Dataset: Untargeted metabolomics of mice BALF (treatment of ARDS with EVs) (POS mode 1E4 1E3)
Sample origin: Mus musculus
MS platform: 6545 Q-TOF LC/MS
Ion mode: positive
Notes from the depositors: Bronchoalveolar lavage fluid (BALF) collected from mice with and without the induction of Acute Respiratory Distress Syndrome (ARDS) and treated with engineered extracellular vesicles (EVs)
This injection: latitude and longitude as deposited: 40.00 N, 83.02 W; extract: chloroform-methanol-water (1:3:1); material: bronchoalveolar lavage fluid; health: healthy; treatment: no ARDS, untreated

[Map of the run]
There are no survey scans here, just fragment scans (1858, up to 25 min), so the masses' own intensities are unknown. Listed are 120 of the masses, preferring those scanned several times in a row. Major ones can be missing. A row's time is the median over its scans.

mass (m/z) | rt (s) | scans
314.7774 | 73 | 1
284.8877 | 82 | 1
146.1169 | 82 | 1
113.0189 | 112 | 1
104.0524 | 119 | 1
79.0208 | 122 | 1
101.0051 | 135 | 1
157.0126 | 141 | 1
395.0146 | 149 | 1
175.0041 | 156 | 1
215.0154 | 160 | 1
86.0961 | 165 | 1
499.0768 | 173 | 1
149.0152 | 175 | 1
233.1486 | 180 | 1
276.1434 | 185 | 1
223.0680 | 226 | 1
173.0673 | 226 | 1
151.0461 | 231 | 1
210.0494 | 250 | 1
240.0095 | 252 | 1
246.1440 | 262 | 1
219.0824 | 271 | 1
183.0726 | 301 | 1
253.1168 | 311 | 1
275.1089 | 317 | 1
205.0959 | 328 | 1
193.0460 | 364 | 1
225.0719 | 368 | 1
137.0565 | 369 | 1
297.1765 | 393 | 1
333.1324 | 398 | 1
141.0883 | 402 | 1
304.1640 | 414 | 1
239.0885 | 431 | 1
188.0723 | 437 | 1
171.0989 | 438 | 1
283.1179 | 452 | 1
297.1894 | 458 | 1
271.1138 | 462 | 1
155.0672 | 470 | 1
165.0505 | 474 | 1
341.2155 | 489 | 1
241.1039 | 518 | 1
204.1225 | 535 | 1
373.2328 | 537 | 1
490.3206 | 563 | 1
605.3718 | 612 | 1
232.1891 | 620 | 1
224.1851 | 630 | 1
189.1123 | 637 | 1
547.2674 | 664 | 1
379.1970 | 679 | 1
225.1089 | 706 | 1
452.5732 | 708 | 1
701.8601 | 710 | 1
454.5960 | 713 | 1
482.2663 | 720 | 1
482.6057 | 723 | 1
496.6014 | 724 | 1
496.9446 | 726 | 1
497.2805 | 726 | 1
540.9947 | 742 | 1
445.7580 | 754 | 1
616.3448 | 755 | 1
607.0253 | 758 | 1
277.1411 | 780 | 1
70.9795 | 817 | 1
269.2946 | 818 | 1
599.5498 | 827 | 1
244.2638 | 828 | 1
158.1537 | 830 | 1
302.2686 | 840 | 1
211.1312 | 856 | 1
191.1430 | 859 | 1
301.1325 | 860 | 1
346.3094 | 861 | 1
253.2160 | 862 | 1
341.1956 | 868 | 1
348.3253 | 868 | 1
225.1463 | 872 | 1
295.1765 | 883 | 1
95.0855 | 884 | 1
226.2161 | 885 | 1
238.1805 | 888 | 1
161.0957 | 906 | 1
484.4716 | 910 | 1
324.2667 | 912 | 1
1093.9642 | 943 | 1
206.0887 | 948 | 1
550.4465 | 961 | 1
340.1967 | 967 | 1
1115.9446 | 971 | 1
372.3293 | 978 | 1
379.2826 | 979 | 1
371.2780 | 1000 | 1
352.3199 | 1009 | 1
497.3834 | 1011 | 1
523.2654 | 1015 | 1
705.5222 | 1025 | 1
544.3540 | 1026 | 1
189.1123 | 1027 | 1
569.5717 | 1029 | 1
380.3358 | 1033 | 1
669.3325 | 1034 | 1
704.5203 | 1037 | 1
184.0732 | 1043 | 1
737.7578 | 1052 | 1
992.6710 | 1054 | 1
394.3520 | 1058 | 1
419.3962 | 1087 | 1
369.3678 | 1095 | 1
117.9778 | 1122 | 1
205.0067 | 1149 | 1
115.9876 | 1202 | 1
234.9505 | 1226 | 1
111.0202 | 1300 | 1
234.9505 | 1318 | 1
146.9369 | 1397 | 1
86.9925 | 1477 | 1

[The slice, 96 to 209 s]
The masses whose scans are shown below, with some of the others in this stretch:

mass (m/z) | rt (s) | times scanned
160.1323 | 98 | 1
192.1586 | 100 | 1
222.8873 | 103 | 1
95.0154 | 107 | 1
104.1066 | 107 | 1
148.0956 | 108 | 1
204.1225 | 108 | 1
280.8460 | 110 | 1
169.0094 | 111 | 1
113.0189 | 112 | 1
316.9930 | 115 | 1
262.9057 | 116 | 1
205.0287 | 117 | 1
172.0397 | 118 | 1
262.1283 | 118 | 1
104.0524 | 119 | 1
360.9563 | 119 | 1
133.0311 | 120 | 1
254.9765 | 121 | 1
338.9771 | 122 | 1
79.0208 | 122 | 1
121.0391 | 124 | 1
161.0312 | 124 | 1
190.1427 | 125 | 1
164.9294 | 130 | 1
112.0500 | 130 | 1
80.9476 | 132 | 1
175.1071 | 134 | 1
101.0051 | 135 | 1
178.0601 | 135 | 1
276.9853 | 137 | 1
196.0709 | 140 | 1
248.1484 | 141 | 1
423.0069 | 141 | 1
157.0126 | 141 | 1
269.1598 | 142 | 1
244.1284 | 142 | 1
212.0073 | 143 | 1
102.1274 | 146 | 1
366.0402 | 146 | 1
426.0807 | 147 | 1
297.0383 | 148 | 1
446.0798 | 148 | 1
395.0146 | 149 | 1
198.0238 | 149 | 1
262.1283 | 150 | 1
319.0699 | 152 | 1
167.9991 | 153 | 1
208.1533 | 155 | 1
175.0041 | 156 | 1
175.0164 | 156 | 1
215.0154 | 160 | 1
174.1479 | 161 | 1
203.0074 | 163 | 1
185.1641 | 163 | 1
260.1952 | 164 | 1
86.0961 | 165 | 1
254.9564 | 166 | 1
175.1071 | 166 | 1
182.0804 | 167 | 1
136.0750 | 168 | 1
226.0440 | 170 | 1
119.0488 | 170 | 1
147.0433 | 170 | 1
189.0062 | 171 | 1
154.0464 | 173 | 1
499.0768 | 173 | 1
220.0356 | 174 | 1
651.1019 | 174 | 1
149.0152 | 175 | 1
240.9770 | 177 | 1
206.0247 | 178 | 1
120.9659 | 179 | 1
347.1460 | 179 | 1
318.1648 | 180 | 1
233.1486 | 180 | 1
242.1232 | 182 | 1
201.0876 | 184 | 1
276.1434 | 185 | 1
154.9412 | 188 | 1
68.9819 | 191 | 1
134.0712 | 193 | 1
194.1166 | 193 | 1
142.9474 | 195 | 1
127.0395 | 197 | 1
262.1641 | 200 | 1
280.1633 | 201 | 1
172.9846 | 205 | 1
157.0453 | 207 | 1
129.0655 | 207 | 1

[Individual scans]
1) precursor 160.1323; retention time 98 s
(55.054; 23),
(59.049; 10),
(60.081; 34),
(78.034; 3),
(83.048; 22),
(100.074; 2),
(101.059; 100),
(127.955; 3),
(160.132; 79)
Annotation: Composition C8H18NO2+; not identified further.
Peak formulas, by exact mass: m/z 160.132 C8H18NO2+ precursor | m/z 101.059 C5H9O2+ | m/z 60.081 C3H10N+ | m/z 59.049 C3H7O+ | m/z 55.054 C4H7+

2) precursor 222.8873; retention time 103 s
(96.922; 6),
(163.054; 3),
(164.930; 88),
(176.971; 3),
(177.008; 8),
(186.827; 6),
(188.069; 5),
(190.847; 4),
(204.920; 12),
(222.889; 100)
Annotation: Reads as inorganic or metal-containing ion.

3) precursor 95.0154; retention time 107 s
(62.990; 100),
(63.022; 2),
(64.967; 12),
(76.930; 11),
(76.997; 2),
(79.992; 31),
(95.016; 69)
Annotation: Composition C2H7O2S+; not identified further.
Peak formulas, by exact mass: m/z 95.016 C2H7O2S+ precursor | m/z 62.990 CH3OS+

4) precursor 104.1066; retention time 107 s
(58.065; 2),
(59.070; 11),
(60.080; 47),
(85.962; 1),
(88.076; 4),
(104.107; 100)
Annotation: C5H14NO, seen as [M]+; assigned to Choline, C[N+](C)(C)CCO. Likely class: Organonitrogen compounds.
Peak formulas, by exact mass: m/z 104.107 C5H14NO+ precursor | m/z 88.076 C4H10NO+ | m/z 60.080 C3H10N+ protonated trimethylamine | m/z 58.065 C3H8N+ dimethyliminium
Chance of each structure for C5H14NO [M]+: Choline, C[N+](C)(C)CCO: 0.92 | something else: 0.08

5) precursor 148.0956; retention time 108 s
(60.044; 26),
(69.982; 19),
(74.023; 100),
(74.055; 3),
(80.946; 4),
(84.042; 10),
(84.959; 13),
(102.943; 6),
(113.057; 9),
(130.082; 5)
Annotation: Composition C6H14NO3+; not identified further. This scan alone may not settle the call.
Peak formulas, by exact mass: m/z 74.023 C2H4NO2+ | m/z 60.044 C2H6NO+

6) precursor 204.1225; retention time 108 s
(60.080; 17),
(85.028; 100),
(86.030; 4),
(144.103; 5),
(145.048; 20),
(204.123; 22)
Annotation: Acetylcarnitine, C9H18NO4, [M]+, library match (level 2). SMILES CC(=O)OC(CC(=O)O)C[N+](C)(C)C. Belongs to Lipids and lipid-like molecules / Fatty Acyls.
Peak formulas, by exact mass: m/z 204.123 C9H18NO4+ precursor | m/z 85.028 C4H5O2+ acylcarnitine marker | m/z 60.080 C3H10N+ protonated trimethylamine

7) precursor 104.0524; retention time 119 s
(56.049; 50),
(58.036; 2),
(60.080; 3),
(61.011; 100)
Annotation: Likely formula C4H9NS ([M+H]+, ion C4H10NS+).
Peak formulas, by exact mass: m/z 61.011 C2H5S+ | m/z 56.049 C3H6N+
Chance of each structure for C4H9NS [M+H]+: CSCCC=N (in silico): 0.17 | 1-(methylsulfanylmethyl)aziridine, CSCN1CC1: 0.10 | N-(methylsulfanylmethyl)ethenamine, C=CNCSC: 0.05 | something else: 0.68

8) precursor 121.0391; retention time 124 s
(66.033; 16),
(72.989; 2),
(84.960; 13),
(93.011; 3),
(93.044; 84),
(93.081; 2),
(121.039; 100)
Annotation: Likely formula C6H4N2O ([M+H]+, ion C6H5N2O+).
Peak formulas, by exact mass: m/z 121.039 C6H5N2O+ precursor | m/z 93.044 C5H5N2+ | m/z 66.033 C4H4N+

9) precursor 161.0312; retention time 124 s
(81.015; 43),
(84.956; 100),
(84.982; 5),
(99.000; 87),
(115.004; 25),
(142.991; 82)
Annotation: Tentative composition C6H6N2NaO2+. Another ion of the same compound would help confirm this. Some main peaks are unassigned, so the spectrum may be mixed.

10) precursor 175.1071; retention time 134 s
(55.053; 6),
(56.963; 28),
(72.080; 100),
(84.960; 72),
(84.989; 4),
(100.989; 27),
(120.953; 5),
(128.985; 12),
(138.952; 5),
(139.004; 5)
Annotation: Likely formula C7H14N2O3 ([M+H]+, ion C7H15N2O3+). Some main peaks are unassigned, so the spectrum may be mixed.

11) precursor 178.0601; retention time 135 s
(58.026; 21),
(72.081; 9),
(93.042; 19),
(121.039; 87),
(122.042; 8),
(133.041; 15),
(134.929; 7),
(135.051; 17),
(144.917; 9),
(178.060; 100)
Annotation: Likely formula C8H7N3O2 ([M+H]+, ion C8H8N3O2+).

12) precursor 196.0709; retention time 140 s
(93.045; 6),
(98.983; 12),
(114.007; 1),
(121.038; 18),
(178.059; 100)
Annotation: Likely formula C8H9N3O3 ([M+H]+, ion C8H10N3O3+).
Peak formulas, by exact mass: m/z 178.059 C8H8N3O2+ | m/z 121.038 C6H5N2O+ | m/z 93.045 C5H5N2+

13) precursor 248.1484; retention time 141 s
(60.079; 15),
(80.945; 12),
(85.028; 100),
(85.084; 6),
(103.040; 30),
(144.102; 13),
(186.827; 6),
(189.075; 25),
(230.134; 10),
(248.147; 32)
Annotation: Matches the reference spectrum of CAR 4:0;O: C11H21NO5, ion [M+H]+. Belongs to acylcarnitine.
Peak formulas, by exact mass: m/z 248.147 C11H22NO5+ precursor | m/z 189.075 C8H13O5+ | m/z 144.102 C7H14NO2+ | m/z 103.040 C4H7O3+ | m/z 85.028 C4H5O2+

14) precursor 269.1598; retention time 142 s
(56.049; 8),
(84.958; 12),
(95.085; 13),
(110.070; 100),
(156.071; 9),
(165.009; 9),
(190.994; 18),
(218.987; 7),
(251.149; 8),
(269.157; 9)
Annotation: Likely formula C12H20N4O3 ([M+H]+, ion C12H21N4O3+). Likely class: Carboxylic acids and derivatives.
Peak formulas, by exact mass: m/z 269.157 C12H21N4O3+ precursor | m/z 251.149 C12H19N4O2+ | m/z 110.070 C5H8N3+ | m/z 95.085 C7H11+ | m/z 56.049 C3H6N+
Chance of each structure for C12H20N4O3 [M+H]+: Histidinyl-Leucine, CC(C)CC(NC(=O)C(N)Cc1c[nH]cn1)C(=O)O: 0.13 | Histidinyl-Isoleucine, CCC(C)C(NC(=O)C(N)Cc1c[nH]cn1)C(=O)O: 0.06 | something else: 0.81

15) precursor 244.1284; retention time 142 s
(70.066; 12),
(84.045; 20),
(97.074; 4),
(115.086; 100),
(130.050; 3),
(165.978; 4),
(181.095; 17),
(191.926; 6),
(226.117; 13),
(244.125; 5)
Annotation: Likely formula C10H17N3O4 ([M+H]+, ion C10H18N3O4+). Likely class: Carboxylic acids and derivatives.
Peak formulas, by exact mass: m/z 244.125 C10H18N3O4+ precursor | m/z 226.117 C10H16N3O3+ | m/z 181.095 C9H13N2O2+ | m/z 115.086 C5H11N2O+ | m/z 84.045 C4H6NO+ | m/z 70.066 C4H8N+
Chance of each structure: NC(CCC(=O)NC1CCCNC1=O)C(=O)O as [M+H]+ (in silico): 0.14 | Prolyl-Gamma-glutamate, NC(CCC(=O)NC(=O)C1CCCN1)C(=O)O as [M+H]+: 0.08 | N5-((S)-4-Amino-1-carboxybutyl)-glutamine, NCCCC(NC(=O)CCC(N)C(=O)O)C(=O)O as [M+H-H2O]+: 0.03 | something else: 0.75

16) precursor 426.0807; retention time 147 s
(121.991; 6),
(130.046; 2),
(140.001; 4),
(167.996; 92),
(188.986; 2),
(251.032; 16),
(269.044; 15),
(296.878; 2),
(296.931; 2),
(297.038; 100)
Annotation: Reads as metal adduct ion.

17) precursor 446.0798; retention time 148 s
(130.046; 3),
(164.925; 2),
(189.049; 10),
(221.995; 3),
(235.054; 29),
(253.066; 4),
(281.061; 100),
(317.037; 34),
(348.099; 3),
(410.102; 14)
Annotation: Neutral losses: HCl to 410.102, C5H7NO3 to 317.037.

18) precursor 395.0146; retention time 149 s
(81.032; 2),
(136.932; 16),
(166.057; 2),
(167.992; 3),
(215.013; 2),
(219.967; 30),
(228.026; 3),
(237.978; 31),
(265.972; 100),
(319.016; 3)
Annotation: Reads as inorganic or metal-containing ion.

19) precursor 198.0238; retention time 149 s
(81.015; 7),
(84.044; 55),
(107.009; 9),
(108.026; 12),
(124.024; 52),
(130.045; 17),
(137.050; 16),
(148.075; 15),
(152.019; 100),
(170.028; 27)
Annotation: Formula candidates: C5H12NO3S2+ 0.23. Neutral losses: CO to 170.028, CH2O2 to 152.019, C2H2O3 to 124.024.

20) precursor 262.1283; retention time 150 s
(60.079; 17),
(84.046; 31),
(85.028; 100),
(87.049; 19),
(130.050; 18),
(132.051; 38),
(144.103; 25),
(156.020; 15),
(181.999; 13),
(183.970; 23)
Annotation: Fragments are those of a acylcarnitine. Mass fits CAR 4:1;O2, C11H19NO6, as [M+H]+.
Peak formulas, by exact mass: m/z 130.050 C5H8NO3+ | m/z 85.028 C4H5O2+ | m/z 60.079 C3H10N+

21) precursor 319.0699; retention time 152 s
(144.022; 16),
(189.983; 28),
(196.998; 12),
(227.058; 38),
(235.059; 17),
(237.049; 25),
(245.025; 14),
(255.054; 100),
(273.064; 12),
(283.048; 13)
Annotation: Formula candidates: C10H15N4O6S+ 0.19. Neutral losses: 2 H2O to 283.048, CH2O2 to 273.064, CH2O2 + H2O to 255.054.

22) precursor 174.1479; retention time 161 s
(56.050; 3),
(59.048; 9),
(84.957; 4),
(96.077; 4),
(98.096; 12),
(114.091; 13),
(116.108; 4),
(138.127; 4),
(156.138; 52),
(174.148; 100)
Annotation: Composition C9H20NO2+; not identified further.
Peak formulas, by exact mass: m/z 174.148 C9H20NO2+ precursor | m/z 156.138 C9H18NO+ | m/z 138.127 C9H16N+ | m/z 116.108 C6H14NO+ | m/z 114.091 C6H12NO+ | m/z 98.096 C6H12N+ | m/z 59.048 C3H7O+ | m/z 56.050 C3H6N+

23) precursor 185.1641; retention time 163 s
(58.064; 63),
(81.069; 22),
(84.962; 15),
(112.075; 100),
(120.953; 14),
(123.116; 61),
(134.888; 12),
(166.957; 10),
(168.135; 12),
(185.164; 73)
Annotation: Composition C10H21N2O+; not identified further.
Peak formulas, by exact mass: m/z 185.164 C10H21N2O+ precursor | m/z 123.116 C9H15+ | m/z 112.075 C6H10NO+ | m/z 81.069 C6H9+ | m/z 58.064 C3H8N+

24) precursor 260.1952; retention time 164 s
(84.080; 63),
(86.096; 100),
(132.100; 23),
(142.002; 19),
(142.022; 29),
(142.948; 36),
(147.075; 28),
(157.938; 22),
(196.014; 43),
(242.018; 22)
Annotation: Unknown.

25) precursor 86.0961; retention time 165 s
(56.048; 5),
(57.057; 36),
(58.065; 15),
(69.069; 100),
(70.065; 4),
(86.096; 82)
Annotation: Composition C5H12N+; not identified further.
Peak formulas, by exact mass: m/z 86.096 C5H12N+ precursor | m/z 69.069 C5H9+ | m/z 58.065 C3H8N+ | m/z 56.048 C3H6N+

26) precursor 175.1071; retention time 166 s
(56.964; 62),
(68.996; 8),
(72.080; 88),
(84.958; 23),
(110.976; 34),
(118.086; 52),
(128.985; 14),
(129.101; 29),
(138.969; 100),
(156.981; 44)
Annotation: Likely formula C7H14N2O3 ([M+H]+, ion C7H15N2O3+). Some main peaks are unassigned, so the spectrum may be mixed.

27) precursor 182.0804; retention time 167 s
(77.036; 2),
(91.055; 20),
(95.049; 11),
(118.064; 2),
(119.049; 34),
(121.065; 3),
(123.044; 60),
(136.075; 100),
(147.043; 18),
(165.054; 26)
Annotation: Composition C9H12NO3+; not identified further. Likely class: Carboxylic acids and derivatives.
Peak formulas, by exact mass: m/z 165.054 C9H9O3+ | m/z 147.043 C9H7O2+ | m/z 136.075 C8H10NO+ | m/z 123.044 C7H7O2+ | m/z 119.049 C8H7O+ | m/z 95.049 C6H7O+ | m/z 91.055 C7H7+

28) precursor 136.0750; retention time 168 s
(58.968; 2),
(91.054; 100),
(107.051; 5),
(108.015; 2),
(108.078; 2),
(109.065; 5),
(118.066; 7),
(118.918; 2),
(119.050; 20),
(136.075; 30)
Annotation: Composition C8H10NO+; not identified further. May be an in-source fragment.
Peak formulas, by exact mass: m/z 136.075 C8H10NO+ precursor | m/z 119.050 C8H7O+ | m/z 118.066 C8H8N+ | m/z 109.065 C7H9O+ | m/z 91.054 C7H7+

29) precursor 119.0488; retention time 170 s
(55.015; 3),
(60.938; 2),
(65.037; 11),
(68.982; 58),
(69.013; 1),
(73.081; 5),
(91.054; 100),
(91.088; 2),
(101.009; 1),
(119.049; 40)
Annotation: Composition C8H7O+; not identified further. Another ion of the same compound would help confirm this.
Peak formulas, by exact mass: m/z 119.049 C8H7O+ precursor | m/z 91.054 C7H7+

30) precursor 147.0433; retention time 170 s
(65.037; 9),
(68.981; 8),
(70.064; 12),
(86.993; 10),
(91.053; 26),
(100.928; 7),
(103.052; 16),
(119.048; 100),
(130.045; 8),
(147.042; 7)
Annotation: Neutral losses: CO to 119.048.

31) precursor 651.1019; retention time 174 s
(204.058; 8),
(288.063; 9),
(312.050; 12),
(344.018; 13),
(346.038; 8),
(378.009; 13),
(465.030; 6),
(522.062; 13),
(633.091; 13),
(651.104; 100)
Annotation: Neutral losses: H2O to 633.091, C5H7NO3 to 522.062.

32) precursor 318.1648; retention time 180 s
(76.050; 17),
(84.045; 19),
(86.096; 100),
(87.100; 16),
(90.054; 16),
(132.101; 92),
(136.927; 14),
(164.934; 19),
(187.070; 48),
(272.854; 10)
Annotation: Likely formula C13H23N3O6 ([M+H]+, ion C13H24N3O6+).
Peak formulas, by exact mass: m/z 187.070 C7H11N2O4+ | m/z 132.101 C6H14NO2+ | m/z 90.054 C3H8NO2+ | m/z 86.096 C5H12N+ | m/z 84.045 C4H6NO+
Chance of each structure for C13H23N3O6 [M+H]+: Gly-Glu-Leu, CC(C)CC(NC(=O)C(CCC(=O)O)NC(=O)CN)C(=O)O: 0.09 | Ala-Asp-Ile, CCC(C)C(NC(=O)C(CC(=O)O)NC(=O)C(C)N)C(=O)O: 0.07 | Ala-Asp-Leu, CC(C)CC(NC(=O)C(CC(=O)O)NC(=O)C(C)N)C(=O)O: 0.06 | Asp-Ala-Ile, CCC(C)C(NC(=O)C(C)NC(=O)C(N)CC(=O)O)C(=O)O: 0.06 | Asp-Ala-Leu, CC(C)CC(NC(=O)C(C)NC(=O)C(N)CC(=O)O)C(=O)O: 0.04 | something else: 0.68

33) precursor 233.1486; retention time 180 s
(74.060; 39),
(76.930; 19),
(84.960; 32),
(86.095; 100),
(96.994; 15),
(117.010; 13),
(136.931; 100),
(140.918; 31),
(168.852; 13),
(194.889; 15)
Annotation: Likely formula C10H20N2O4 ([M+H]+, ion C10H21N2O4+). Some main peaks are unassigned, so the spectrum may be mixed.

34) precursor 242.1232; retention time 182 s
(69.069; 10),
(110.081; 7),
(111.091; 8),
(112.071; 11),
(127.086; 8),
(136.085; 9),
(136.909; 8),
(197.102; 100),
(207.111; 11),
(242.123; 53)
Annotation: Likely formula C9H15N5O3 ([M+H]+, ion C9H16N5O3+). This scan alone may not settle the call.
Peak formulas, by exact mass: m/z 242.123 C9H16N5O3+ precursor | m/z 207.111 C9H13N5O+• | m/z 197.102 C8H13N4O2+ | m/z 136.085 C7H10N3+ | m/z 127.086 C6H11N2O+ | m/z 111.091 C6H11N2+ | m/z 69.069 C5H9+
Chance of each structure for C9H15N5O3 [M+H]+: [(4-butyl-2,5-dioxoimidazolidin-4-yl)methylideneamino]urea, CCCCC1(C=NNC(N)=O)NC(=O)NC1=O: 0.16 | something else: 0.84

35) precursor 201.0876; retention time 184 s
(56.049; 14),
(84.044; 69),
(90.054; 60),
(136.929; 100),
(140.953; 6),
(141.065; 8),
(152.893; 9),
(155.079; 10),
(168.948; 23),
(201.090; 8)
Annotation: Tentative composition C11H14NaO2+. Another ion of the same compound would help confirm this. Some main peaks are unassigned, so the spectrum may be mixed.

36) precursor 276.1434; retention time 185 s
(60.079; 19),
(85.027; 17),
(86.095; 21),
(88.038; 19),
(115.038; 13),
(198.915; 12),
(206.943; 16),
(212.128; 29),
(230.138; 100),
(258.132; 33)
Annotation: Composition C12H22NO6+; not identified further.
Peak formulas, by exact mass: m/z 258.132 C12H20NO5+ | m/z 230.138 C11H20NO4+ | m/z 212.128 C11H18NO3+ | m/z 115.038 C5H7O3+ | m/z 88.038 C3H6NO2+ | m/z 86.095 C5H12N+ | m/z 85.027 C4H5O2+

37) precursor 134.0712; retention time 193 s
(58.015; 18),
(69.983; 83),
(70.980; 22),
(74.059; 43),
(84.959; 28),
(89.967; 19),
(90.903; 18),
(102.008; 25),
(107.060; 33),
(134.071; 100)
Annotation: Neutral losses: HCN to 107.060.

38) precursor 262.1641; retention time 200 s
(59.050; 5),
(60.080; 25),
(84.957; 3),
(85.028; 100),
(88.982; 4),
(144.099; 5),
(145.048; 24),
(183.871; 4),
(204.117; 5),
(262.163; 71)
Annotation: Fragments are those of a acylcarnitine. Mass fits CAR 5:0;O, C12H23NO5, as [M+H]+. The places of the oxygens and of any double bond are not determined.
Peak formulas, by exact mass: m/z 262.163 C12H24NO5+ precursor | m/z 145.048 C6H9O4+ | m/z 85.028 C4H5O2+ | m/z 60.080 C3H10N+

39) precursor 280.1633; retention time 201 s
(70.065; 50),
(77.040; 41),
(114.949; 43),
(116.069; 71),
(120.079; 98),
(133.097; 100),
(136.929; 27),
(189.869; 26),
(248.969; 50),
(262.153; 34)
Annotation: Likely formula C14H21N3O3 ([M+H]+, ion C14H22N3O3+). Likely class: Carboxylic acids and derivatives.
Peak formulas, by exact mass: m/z 262.153 C14H20N3O2+ | m/z 133.097 C5H13N2O2+ | m/z 120.079 C8H10N+ | m/z 116.069 C5H10NO2+ | m/z 70.065 C4H8N+
Chance of each structure for C14H21N3O3 [M+H]+: NCCCC(NC(=O)C(N)Cc1ccccc1)C(=O)O (in silico): 0.11 | something else: 0.89

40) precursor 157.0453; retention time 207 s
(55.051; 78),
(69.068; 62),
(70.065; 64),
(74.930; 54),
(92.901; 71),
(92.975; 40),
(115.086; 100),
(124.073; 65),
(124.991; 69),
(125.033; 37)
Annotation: Unassigned.

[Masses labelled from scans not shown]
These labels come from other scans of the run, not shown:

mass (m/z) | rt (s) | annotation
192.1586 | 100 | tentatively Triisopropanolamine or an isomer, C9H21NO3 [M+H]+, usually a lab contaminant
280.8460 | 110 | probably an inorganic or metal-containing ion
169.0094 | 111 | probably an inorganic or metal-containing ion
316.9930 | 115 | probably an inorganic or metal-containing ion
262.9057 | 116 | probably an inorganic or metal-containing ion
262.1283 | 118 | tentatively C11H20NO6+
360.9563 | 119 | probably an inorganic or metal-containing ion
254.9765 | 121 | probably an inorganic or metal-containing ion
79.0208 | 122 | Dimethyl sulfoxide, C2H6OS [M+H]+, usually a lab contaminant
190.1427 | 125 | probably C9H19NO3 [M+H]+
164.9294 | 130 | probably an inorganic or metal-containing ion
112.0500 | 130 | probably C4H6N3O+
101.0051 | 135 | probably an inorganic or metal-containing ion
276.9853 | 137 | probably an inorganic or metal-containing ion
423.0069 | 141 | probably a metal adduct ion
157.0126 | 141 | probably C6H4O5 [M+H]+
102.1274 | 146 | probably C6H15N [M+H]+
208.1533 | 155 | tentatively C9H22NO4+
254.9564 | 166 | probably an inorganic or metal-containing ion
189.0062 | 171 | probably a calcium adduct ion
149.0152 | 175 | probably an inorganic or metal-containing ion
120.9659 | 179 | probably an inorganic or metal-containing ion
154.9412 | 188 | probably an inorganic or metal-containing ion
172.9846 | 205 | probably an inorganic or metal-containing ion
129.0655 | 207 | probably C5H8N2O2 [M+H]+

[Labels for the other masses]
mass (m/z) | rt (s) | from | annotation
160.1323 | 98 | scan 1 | C8H18NO2+
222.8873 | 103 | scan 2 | probably an inorganic or metal-containing ion
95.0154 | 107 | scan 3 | C2H7O2S+
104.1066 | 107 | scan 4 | Choline, C5H14NO [M]+
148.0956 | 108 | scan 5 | probably C6H14NO3+
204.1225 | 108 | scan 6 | putatively Acetylcarnitine, C9H18NO4 [M]+
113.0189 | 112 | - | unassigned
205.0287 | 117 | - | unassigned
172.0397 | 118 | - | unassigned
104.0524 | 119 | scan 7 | probably C4H9NS [M+H]+
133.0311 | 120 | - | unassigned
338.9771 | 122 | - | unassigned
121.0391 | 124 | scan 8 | probably C6H4N2O [M+H]+
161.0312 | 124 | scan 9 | tentatively C6H6N2NaO2+ (the spectrum may be mixed)
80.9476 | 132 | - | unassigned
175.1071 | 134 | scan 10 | probably C7H14N2O3 [M+H]+ (the spectrum may be mixed)
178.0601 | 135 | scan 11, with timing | probably [M+H-H2O]+ of the molecule that gives 196.0709 (C8H9N3O3)
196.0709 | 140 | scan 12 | probably C8H9N3O3 [M+H]+
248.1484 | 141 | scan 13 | putatively CAR 4:0;O, C11H21NO5 [M+H]+
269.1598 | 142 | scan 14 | probably C12H20N4O3 [M+H]+
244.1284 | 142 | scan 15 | probably C10H17N3O4 [M+H]+
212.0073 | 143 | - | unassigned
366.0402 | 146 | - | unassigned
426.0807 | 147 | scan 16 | probably a metal adduct ion
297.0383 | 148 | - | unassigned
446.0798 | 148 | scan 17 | unassigned
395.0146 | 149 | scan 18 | probably an inorganic or metal-containing ion
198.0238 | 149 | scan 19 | unassigned
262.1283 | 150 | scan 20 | CAR 4:1;O2, C11H19NO6 [M+H]+
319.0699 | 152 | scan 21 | unassigned
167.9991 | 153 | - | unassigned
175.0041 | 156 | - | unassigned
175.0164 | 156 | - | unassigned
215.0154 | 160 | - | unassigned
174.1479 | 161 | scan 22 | C9H20NO2+
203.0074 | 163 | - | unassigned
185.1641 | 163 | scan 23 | C10H21N2O+
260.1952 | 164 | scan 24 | unassigned
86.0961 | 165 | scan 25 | C5H12N+
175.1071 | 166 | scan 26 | probably C7H14N2O3 [M+H]+ (the spectrum may be mixed)
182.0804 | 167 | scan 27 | C9H12NO3+
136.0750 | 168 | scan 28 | C8H10NO+
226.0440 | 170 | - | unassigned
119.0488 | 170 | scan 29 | probably C8H7O+
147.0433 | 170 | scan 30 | unassigned
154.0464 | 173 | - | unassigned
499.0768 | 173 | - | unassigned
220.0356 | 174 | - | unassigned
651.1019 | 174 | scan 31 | unassigned
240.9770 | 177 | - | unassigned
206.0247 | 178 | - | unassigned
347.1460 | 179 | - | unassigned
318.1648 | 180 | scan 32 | probably C13H23N3O6 [M+H]+
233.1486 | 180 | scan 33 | probably C10H20N2O4 [M+H]+ (the spectrum may be mixed)
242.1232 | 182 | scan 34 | probably C9H15N5O3 [M+H]+
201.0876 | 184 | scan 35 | tentatively C11H14NaO2+ (the spectrum may be mixed)
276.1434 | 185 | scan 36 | C12H22NO6+
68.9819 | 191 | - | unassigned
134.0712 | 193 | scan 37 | unassigned
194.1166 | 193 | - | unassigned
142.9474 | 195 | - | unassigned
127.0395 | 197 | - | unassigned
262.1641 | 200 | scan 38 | CAR 5:0;O, C12H23NO5 [M+H]+
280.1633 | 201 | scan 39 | probably C14H21N3O3 [M+H]+
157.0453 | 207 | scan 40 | unassigned

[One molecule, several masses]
- At 140 s, 2 masses probably come from one molecule, C8H9N3O3: 196.0709 [M+H]+ and 178.0601 [M+H-H2O]+.